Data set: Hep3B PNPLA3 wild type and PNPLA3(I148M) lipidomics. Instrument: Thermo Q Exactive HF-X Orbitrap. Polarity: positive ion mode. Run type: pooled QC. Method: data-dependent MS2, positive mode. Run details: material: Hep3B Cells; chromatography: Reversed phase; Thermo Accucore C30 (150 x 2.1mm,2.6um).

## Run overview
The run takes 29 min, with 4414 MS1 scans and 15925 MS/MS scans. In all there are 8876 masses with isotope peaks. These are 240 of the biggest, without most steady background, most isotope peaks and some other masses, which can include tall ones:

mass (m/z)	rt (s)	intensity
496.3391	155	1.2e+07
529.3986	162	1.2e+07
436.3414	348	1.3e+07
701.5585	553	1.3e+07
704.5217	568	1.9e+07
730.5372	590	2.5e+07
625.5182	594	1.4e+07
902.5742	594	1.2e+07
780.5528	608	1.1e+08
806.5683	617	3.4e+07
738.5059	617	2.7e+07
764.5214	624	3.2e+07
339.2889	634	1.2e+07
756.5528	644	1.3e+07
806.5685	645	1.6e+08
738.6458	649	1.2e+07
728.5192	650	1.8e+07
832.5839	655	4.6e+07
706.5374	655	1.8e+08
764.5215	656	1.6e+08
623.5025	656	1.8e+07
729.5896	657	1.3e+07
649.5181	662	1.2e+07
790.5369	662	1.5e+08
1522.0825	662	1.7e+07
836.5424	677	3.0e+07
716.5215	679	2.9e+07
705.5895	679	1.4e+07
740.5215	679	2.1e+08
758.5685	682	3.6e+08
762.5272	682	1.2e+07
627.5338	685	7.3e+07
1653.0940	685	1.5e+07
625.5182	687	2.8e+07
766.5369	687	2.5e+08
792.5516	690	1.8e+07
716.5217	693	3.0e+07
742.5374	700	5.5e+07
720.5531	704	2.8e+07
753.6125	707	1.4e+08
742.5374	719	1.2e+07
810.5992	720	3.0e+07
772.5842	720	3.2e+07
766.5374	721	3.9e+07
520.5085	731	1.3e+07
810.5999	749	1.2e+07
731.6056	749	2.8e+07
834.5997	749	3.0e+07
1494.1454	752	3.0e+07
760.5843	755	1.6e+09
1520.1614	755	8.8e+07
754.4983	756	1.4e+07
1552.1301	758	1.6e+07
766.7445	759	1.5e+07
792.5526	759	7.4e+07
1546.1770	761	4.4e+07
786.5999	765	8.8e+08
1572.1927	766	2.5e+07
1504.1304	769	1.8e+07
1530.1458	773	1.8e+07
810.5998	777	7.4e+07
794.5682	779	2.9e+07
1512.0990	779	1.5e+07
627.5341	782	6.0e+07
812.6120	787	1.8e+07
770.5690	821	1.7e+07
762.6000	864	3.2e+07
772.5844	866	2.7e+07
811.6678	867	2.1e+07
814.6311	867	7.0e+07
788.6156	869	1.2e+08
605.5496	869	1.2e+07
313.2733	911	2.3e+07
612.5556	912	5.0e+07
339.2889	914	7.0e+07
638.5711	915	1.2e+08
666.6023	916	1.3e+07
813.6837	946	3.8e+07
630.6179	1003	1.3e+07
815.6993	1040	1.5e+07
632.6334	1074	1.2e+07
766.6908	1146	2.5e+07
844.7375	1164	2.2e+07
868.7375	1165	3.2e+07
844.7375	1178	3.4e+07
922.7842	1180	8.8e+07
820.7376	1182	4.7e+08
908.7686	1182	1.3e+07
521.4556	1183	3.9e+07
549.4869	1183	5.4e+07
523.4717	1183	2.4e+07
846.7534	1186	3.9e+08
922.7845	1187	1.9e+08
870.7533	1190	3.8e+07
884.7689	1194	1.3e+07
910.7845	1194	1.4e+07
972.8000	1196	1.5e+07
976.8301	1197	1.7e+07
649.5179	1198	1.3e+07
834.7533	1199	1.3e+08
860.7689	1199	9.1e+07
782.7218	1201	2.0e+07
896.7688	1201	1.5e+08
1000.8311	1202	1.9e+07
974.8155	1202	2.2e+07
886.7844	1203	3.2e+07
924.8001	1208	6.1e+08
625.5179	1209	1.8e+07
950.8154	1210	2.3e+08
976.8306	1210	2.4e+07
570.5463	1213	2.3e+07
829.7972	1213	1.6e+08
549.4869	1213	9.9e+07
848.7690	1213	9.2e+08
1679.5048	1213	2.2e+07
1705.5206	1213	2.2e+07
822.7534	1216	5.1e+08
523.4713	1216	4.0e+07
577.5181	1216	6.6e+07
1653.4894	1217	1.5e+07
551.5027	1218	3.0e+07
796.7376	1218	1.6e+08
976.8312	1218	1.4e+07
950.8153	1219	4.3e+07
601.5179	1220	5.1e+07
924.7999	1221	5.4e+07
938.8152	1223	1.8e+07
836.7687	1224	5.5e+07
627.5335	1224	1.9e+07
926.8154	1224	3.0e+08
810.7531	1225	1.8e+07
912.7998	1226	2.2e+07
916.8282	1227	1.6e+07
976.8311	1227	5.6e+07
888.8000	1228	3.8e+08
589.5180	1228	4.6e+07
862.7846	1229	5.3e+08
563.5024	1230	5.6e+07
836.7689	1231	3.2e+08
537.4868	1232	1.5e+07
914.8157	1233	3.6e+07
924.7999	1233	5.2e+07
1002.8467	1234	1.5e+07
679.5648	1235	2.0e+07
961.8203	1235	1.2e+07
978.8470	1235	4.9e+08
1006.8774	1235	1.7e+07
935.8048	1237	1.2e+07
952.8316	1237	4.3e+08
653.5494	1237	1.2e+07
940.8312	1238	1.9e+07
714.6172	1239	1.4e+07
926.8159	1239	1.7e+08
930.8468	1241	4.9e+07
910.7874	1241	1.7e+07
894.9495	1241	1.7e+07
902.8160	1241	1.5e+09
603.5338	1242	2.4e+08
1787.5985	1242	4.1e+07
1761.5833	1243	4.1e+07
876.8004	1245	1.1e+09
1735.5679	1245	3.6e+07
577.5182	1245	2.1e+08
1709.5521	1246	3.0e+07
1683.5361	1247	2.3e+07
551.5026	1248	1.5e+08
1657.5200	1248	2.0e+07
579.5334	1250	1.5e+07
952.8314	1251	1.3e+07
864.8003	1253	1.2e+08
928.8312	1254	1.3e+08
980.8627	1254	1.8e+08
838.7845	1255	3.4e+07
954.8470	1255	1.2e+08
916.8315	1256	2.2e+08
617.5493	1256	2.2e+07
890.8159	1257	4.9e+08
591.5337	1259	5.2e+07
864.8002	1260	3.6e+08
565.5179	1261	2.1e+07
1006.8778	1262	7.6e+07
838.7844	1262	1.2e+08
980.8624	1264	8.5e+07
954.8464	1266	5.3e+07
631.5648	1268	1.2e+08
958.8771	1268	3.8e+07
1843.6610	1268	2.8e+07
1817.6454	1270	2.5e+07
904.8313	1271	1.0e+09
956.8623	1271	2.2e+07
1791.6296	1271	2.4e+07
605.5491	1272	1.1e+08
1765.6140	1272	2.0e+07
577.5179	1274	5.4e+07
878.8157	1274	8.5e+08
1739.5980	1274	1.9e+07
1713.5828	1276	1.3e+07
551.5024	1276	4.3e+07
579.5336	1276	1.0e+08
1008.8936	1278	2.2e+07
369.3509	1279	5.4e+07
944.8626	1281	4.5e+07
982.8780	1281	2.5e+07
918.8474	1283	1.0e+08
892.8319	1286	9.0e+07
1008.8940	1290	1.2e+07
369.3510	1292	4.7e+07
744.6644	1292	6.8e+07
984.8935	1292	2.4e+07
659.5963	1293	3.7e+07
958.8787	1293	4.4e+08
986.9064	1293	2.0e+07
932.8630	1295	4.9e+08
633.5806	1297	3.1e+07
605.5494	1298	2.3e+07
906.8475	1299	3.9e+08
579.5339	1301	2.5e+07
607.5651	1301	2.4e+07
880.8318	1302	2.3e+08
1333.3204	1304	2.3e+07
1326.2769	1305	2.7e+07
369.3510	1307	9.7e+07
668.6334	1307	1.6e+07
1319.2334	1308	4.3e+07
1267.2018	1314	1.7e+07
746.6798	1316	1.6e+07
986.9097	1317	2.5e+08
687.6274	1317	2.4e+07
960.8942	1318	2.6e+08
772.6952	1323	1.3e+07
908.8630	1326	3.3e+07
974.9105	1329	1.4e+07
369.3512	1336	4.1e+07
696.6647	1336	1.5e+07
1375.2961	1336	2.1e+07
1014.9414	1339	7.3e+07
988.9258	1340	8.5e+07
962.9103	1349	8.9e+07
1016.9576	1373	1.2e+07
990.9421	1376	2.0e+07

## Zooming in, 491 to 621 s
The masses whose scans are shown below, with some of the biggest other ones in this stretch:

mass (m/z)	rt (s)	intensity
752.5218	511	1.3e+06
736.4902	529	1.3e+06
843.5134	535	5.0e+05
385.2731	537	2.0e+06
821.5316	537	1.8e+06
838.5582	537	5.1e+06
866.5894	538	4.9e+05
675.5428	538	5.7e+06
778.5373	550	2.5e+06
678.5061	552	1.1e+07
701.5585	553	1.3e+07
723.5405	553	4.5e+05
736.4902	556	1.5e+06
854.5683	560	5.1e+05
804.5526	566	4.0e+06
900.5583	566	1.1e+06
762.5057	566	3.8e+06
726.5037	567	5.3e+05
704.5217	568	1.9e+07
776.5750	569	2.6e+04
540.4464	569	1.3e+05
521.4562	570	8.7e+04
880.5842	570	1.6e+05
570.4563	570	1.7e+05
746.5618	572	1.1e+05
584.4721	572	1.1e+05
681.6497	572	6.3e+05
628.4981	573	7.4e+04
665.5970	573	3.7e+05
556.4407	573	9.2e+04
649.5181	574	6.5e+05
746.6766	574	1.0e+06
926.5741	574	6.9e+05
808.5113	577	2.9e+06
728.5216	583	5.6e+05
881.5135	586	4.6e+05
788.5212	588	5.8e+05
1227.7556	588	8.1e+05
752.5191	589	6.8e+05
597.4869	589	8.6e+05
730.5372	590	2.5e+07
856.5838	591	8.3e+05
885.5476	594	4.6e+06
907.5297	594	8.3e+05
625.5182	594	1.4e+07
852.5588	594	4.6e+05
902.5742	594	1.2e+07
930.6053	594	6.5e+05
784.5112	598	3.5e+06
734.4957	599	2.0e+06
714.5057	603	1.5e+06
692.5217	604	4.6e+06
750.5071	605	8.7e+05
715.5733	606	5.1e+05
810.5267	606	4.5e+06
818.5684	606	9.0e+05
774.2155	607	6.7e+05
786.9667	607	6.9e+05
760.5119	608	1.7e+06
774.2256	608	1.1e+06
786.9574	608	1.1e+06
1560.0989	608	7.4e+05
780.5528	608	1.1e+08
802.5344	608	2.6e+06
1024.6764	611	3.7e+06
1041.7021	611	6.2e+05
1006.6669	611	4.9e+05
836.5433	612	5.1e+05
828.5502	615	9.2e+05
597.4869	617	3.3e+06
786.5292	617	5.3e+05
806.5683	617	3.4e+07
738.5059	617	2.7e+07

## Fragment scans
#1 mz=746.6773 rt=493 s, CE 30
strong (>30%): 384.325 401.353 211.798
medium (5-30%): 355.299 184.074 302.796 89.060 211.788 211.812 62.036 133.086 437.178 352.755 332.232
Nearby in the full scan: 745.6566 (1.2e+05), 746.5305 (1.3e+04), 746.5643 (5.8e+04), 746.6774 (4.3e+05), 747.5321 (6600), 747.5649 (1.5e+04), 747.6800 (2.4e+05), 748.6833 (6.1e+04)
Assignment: Formula: undetermined. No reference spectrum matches.

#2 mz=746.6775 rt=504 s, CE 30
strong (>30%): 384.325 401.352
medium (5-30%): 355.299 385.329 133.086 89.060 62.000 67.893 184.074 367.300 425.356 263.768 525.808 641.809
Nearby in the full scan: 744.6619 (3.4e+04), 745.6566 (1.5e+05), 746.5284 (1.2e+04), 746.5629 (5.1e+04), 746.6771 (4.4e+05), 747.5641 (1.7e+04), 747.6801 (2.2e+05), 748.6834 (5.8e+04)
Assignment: Ranked ion formulas (unconfirmed): C44H93NO5P+, score 0.33. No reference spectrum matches.

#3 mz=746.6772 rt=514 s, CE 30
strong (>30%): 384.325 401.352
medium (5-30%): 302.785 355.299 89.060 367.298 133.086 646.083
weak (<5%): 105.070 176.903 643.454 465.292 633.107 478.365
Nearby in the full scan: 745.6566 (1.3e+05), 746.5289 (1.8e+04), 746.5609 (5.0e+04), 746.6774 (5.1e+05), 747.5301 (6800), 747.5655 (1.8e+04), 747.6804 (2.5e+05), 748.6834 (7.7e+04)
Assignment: Formula: undetermined. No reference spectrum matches.

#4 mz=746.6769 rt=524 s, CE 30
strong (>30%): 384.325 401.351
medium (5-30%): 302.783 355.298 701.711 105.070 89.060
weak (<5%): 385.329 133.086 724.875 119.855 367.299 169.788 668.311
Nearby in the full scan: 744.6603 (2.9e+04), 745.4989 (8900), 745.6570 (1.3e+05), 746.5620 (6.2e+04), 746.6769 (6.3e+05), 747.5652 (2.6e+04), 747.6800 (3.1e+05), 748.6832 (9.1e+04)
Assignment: Ranked ion formulas (unconfirmed): C44H93NO5P+, score 0.29. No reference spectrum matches.

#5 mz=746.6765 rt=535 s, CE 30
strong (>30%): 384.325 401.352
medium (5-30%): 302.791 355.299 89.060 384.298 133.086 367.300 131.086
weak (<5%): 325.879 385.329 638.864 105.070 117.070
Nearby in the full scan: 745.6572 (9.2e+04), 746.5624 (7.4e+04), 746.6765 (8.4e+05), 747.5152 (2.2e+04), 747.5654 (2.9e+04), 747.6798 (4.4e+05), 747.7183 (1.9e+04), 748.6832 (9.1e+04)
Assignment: Ranked ion formulas (unconfirmed): C44H93NO5P+, score 0.12; C46H88N3O4+, score 0.11. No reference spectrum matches.

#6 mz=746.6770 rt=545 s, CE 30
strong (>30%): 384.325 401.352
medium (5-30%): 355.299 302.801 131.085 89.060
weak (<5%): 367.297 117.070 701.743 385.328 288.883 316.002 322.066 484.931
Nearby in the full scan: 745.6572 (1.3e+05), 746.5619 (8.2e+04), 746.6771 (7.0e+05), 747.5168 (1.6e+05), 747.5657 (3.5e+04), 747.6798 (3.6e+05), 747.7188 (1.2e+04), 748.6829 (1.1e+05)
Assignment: Ranked ion formulas (unconfirmed): C44H93NO5P+, score 0.26. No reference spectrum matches.

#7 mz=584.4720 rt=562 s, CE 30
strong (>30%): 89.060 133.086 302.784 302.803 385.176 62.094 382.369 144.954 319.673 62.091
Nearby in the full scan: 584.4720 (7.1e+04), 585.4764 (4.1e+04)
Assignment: Tentative composition C30H66NO9+. Much of the strong signal is not assigned to this ion.

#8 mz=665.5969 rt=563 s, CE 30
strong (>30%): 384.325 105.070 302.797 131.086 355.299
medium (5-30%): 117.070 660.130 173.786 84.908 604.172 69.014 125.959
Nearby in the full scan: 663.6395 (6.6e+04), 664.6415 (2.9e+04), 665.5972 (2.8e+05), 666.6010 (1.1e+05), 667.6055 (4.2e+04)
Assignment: Formula: undetermined. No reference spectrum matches.

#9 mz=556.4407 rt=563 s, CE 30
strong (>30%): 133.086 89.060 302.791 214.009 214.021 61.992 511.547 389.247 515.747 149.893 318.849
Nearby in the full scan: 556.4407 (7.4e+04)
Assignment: Ion C28H62NO9+, likely [M+NH4]+ of C28H58O9; structure open.

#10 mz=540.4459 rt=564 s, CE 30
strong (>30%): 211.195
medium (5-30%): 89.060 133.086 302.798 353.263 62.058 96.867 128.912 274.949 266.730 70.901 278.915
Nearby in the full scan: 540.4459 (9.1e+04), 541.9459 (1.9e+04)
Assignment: Formula: undetermined. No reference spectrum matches.

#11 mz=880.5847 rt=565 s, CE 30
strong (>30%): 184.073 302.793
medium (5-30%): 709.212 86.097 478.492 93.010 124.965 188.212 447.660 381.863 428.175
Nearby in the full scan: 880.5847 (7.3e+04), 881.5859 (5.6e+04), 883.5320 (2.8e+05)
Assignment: PC 44:11, C52H82NO8P, [M+H]+; phosphatidylcholine by its class-specific fragments. Only the total of carbons and double bonds is known.
Peak formulas, by exact mass: 86.097: C5H12N+; 184.073: C5H15NO4P+

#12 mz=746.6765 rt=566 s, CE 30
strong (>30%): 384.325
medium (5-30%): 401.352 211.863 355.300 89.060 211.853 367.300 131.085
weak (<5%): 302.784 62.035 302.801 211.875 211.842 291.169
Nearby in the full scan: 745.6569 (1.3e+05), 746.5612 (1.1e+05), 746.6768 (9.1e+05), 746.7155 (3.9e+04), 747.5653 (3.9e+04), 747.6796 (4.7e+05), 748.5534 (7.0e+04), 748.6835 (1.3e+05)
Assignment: Formula: undetermined. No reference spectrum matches.

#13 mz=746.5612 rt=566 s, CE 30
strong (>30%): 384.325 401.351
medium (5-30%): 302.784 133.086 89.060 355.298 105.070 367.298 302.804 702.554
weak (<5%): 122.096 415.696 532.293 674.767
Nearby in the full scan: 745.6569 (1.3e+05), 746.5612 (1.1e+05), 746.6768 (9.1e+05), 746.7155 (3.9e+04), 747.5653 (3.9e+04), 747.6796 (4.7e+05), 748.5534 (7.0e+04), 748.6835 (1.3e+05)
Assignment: Formula: undetermined. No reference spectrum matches. The spectrum may be mixed.

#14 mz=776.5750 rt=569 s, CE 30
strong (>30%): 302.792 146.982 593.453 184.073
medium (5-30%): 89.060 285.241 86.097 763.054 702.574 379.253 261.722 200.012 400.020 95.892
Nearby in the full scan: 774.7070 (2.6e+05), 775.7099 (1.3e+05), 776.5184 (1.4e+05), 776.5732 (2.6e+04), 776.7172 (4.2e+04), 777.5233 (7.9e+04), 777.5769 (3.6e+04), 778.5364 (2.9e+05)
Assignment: Formula: undetermined. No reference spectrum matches. The spectrum may be mixed.

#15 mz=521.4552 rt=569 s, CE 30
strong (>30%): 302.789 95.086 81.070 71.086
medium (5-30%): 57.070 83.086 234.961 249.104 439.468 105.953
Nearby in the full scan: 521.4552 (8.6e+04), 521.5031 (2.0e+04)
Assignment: Formula: undetermined. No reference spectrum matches.

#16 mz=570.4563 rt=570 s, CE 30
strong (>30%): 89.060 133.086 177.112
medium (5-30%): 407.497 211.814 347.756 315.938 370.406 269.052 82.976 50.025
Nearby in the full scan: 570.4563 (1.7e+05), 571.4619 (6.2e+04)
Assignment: Tentative composition C29H64NO9+. This spectrum alone may not be enough to confirm it. Confidence 0.72.
Peak formulas, by exact mass: 89.060: C4H9O2+; 133.086: C6H13O3+; 177.112: C8H17O4+

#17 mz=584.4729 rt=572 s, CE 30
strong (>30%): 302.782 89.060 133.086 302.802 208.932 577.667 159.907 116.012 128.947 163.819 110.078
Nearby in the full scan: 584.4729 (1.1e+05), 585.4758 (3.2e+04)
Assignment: Tentative composition C30H66NO9+. Much of the strong signal is not assigned to this ion.

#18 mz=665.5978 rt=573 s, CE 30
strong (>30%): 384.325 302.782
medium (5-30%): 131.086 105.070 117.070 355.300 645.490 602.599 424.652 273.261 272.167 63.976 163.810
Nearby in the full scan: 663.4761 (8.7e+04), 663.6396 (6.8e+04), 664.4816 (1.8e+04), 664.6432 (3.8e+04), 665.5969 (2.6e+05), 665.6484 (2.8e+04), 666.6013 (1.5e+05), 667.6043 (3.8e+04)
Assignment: Formula: undetermined. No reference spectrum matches.

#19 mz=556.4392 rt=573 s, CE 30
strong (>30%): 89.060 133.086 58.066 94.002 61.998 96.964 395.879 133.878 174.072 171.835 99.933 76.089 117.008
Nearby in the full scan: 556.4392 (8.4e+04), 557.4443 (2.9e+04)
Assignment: Tentative composition C28H62NO9+. A better scan would help confirm this. Much of the strong signal is not assigned to this ion.

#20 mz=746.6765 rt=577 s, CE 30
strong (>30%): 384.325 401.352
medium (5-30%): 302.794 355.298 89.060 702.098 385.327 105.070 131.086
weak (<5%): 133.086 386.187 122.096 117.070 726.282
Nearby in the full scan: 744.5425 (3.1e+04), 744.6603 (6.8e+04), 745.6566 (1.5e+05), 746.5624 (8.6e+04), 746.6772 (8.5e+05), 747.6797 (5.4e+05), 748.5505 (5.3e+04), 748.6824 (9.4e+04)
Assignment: Formula: undetermined. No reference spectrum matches.

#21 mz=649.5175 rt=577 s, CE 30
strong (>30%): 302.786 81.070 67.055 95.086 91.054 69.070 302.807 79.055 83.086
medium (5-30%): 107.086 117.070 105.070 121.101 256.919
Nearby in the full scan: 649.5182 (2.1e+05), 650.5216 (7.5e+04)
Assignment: Formula: undetermined. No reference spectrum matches.

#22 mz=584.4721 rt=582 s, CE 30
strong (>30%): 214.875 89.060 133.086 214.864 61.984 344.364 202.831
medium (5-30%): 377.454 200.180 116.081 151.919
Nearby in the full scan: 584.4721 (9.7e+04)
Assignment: Tentative composition C30H66NO9+. Much of the strong signal is not assigned to this ion.

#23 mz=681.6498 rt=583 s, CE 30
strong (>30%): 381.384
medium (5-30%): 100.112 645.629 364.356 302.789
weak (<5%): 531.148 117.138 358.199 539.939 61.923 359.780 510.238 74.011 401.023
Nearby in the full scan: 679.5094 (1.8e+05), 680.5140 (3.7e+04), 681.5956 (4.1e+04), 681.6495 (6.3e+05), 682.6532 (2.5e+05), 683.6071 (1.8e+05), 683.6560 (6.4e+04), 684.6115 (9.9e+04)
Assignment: The ion is C42H85N2O4+.

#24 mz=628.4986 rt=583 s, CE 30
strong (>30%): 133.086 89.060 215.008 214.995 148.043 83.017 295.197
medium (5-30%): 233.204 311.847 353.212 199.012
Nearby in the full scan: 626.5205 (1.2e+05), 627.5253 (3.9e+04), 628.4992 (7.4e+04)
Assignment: Tentative composition C32H70NO10+.

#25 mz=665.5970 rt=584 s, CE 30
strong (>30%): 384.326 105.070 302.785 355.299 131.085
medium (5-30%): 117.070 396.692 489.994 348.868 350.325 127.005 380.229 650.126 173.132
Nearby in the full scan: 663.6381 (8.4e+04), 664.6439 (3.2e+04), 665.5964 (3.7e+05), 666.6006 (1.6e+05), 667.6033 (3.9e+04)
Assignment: Formula: undetermined. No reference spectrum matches.

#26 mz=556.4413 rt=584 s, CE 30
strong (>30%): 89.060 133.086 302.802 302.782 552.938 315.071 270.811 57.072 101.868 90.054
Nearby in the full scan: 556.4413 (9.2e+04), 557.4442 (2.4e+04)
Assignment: Tentative composition C28H62NO9+. Much of the strong signal is not assigned to this ion.

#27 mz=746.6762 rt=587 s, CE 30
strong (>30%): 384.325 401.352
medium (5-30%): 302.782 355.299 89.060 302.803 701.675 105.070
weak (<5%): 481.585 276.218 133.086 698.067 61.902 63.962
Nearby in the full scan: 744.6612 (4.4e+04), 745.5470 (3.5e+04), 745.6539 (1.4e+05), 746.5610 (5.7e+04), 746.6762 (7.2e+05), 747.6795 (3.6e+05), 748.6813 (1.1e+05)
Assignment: Formula: undetermined. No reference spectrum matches.

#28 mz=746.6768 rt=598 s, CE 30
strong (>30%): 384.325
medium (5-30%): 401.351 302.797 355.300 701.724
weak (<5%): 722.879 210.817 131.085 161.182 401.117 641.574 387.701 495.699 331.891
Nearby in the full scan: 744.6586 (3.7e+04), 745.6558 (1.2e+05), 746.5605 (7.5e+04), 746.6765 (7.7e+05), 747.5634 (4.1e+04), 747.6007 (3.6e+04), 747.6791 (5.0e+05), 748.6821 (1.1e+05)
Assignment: Ranked ion formulas (unconfirmed): C44H93NO5P+, score 0.19. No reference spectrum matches.

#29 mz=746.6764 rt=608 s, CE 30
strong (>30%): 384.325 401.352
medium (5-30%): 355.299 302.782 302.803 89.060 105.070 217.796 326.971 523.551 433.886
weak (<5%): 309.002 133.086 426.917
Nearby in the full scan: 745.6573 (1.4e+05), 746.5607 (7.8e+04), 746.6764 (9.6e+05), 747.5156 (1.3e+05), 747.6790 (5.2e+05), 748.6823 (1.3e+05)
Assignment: Formula: undetermined. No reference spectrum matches.

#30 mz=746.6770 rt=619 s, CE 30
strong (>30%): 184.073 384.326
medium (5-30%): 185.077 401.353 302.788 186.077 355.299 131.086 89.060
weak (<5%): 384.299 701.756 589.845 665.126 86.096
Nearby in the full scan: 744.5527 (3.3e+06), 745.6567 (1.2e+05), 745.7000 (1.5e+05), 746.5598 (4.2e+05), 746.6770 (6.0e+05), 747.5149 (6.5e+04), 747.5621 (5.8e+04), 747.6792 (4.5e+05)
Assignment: Formula: undetermined. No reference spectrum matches.

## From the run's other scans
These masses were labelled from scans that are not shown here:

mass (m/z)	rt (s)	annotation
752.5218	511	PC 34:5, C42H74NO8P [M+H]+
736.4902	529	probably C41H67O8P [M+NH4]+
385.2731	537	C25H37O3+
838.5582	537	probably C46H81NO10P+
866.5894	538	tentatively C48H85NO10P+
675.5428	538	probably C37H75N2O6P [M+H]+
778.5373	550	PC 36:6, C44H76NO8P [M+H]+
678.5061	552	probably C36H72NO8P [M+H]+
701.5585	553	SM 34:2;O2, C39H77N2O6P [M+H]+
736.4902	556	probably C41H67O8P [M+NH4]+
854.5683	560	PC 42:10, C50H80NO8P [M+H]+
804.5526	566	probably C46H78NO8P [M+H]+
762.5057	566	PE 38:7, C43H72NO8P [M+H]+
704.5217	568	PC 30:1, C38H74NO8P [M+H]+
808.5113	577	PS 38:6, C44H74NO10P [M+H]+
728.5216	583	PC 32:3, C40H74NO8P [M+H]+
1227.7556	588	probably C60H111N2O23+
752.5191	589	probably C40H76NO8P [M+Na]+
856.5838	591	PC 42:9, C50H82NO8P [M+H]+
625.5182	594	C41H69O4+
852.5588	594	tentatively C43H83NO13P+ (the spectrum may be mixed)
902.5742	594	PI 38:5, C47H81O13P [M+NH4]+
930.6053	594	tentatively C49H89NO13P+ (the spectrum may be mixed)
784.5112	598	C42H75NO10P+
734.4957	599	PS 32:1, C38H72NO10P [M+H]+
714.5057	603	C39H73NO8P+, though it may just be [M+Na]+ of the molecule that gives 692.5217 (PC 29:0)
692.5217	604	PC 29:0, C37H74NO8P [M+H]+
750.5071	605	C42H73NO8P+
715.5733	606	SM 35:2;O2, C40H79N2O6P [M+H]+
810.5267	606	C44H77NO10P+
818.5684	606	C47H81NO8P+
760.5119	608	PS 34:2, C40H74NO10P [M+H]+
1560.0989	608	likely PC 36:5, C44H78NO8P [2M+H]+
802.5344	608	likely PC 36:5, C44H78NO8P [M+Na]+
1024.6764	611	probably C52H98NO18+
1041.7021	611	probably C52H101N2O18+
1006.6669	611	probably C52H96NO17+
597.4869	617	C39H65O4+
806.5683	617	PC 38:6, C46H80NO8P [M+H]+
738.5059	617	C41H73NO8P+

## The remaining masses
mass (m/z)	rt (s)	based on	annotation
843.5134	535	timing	probably [M+Na]+ of the molecule that gives 838.5582 (C46H77O10P)
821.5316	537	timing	probably [M+H]+ of the molecule that gives 838.5582 (C46H77O10P)
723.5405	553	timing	probably [M+Na]+ of the molecule that gives 701.5585 (SM 34:2;O2)
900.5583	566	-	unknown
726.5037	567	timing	probably [M+Na]+ of the molecule that gives 704.5217 (PC 30:1)
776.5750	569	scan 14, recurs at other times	unknown (perhaps background, or a peak's tail)
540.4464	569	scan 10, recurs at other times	unknown (perhaps background, or a peak's tail)
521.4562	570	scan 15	unknown
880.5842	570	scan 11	PC 44:11, C52H82NO8P [M+H]+
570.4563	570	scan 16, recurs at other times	tentatively C29H64NO9+ (perhaps background, or a peak's tail)
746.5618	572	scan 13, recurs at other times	unknown (perhaps background, or a peak's tail)
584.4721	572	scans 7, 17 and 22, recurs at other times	tentatively C30H66NO9+ (the spectrum may be mixed) (perhaps background, or a peak's tail)
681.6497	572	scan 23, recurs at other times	probably C42H85N2O4+ (perhaps background, or a peak's tail)
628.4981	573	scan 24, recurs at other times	tentatively C32H70NO10+ (perhaps background, or a peak's tail)
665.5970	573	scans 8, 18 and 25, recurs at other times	unknown (perhaps background, or a peak's tail)
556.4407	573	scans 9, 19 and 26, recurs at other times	probably C28H58O9 [M+NH4]+ (perhaps background, or a peak's tail)
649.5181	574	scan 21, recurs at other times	unknown (perhaps background, or a peak's tail)
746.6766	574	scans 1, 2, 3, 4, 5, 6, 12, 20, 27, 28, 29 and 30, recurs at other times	unknown (perhaps background, or a peak's tail)
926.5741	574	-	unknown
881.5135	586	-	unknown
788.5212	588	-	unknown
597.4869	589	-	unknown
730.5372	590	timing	probably [M+H]+ of the molecule that gives 752.5191 (C40H76NO8P)
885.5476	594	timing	probably [M+H]+ of the molecule that gives 902.5742 (PI 38:5)
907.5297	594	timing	probably [M+Na]+ of the molecule that gives 902.5742 (PI 38:5)
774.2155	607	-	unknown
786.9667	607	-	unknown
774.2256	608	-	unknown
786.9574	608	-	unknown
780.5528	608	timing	probably [M+H]+ of the molecule that gives 802.5344 (likely PC 36:5)
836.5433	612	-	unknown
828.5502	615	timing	probably [M+Na]+ of the molecule that gives 806.5683 (PC 38:6)
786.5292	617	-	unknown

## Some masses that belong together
- At 537 s, 3 masses probably come from one molecule, C46H77O10P: 838.5582 [M+NH4]+, 821.5316 [M+H]+ and 843.5134 [M+Na]+.
- At 553 s, 2 masses probably come from one molecule, SM 34:2;O2 (C39H77N2O6P): 701.5585 [M+H]+ and 723.5405 [M+Na]+.
- At 568 s, 2 masses probably come from one molecule, PC 30:1 (C38H74NO8P): 704.5217 [M+H]+ and 726.5037 [M+Na]+.
- At 589 s, 2 masses probably come from one molecule, C40H76NO8P: 752.5191 [M+Na]+ and 730.5372 [M+H]+.
- At 594 s, 3 masses probably come from one molecule, PI 38:5 (C47H81O13P): 902.5742 [M+NH4]+, 885.5476 [M+H]+ and 907.5297 [M+Na]+.
- At 608 s, 2 masses probably come from one molecule, likely PC 36:5 (C44H78NO8P): 802.5344 [M+Na]+ and 780.5528 [M+H]+.
- At 617 s, 2 masses probably come from one molecule, PC 38:6 (C46H80NO8P): 806.5683 [M+H]+ and 828.5502 [M+Na]+.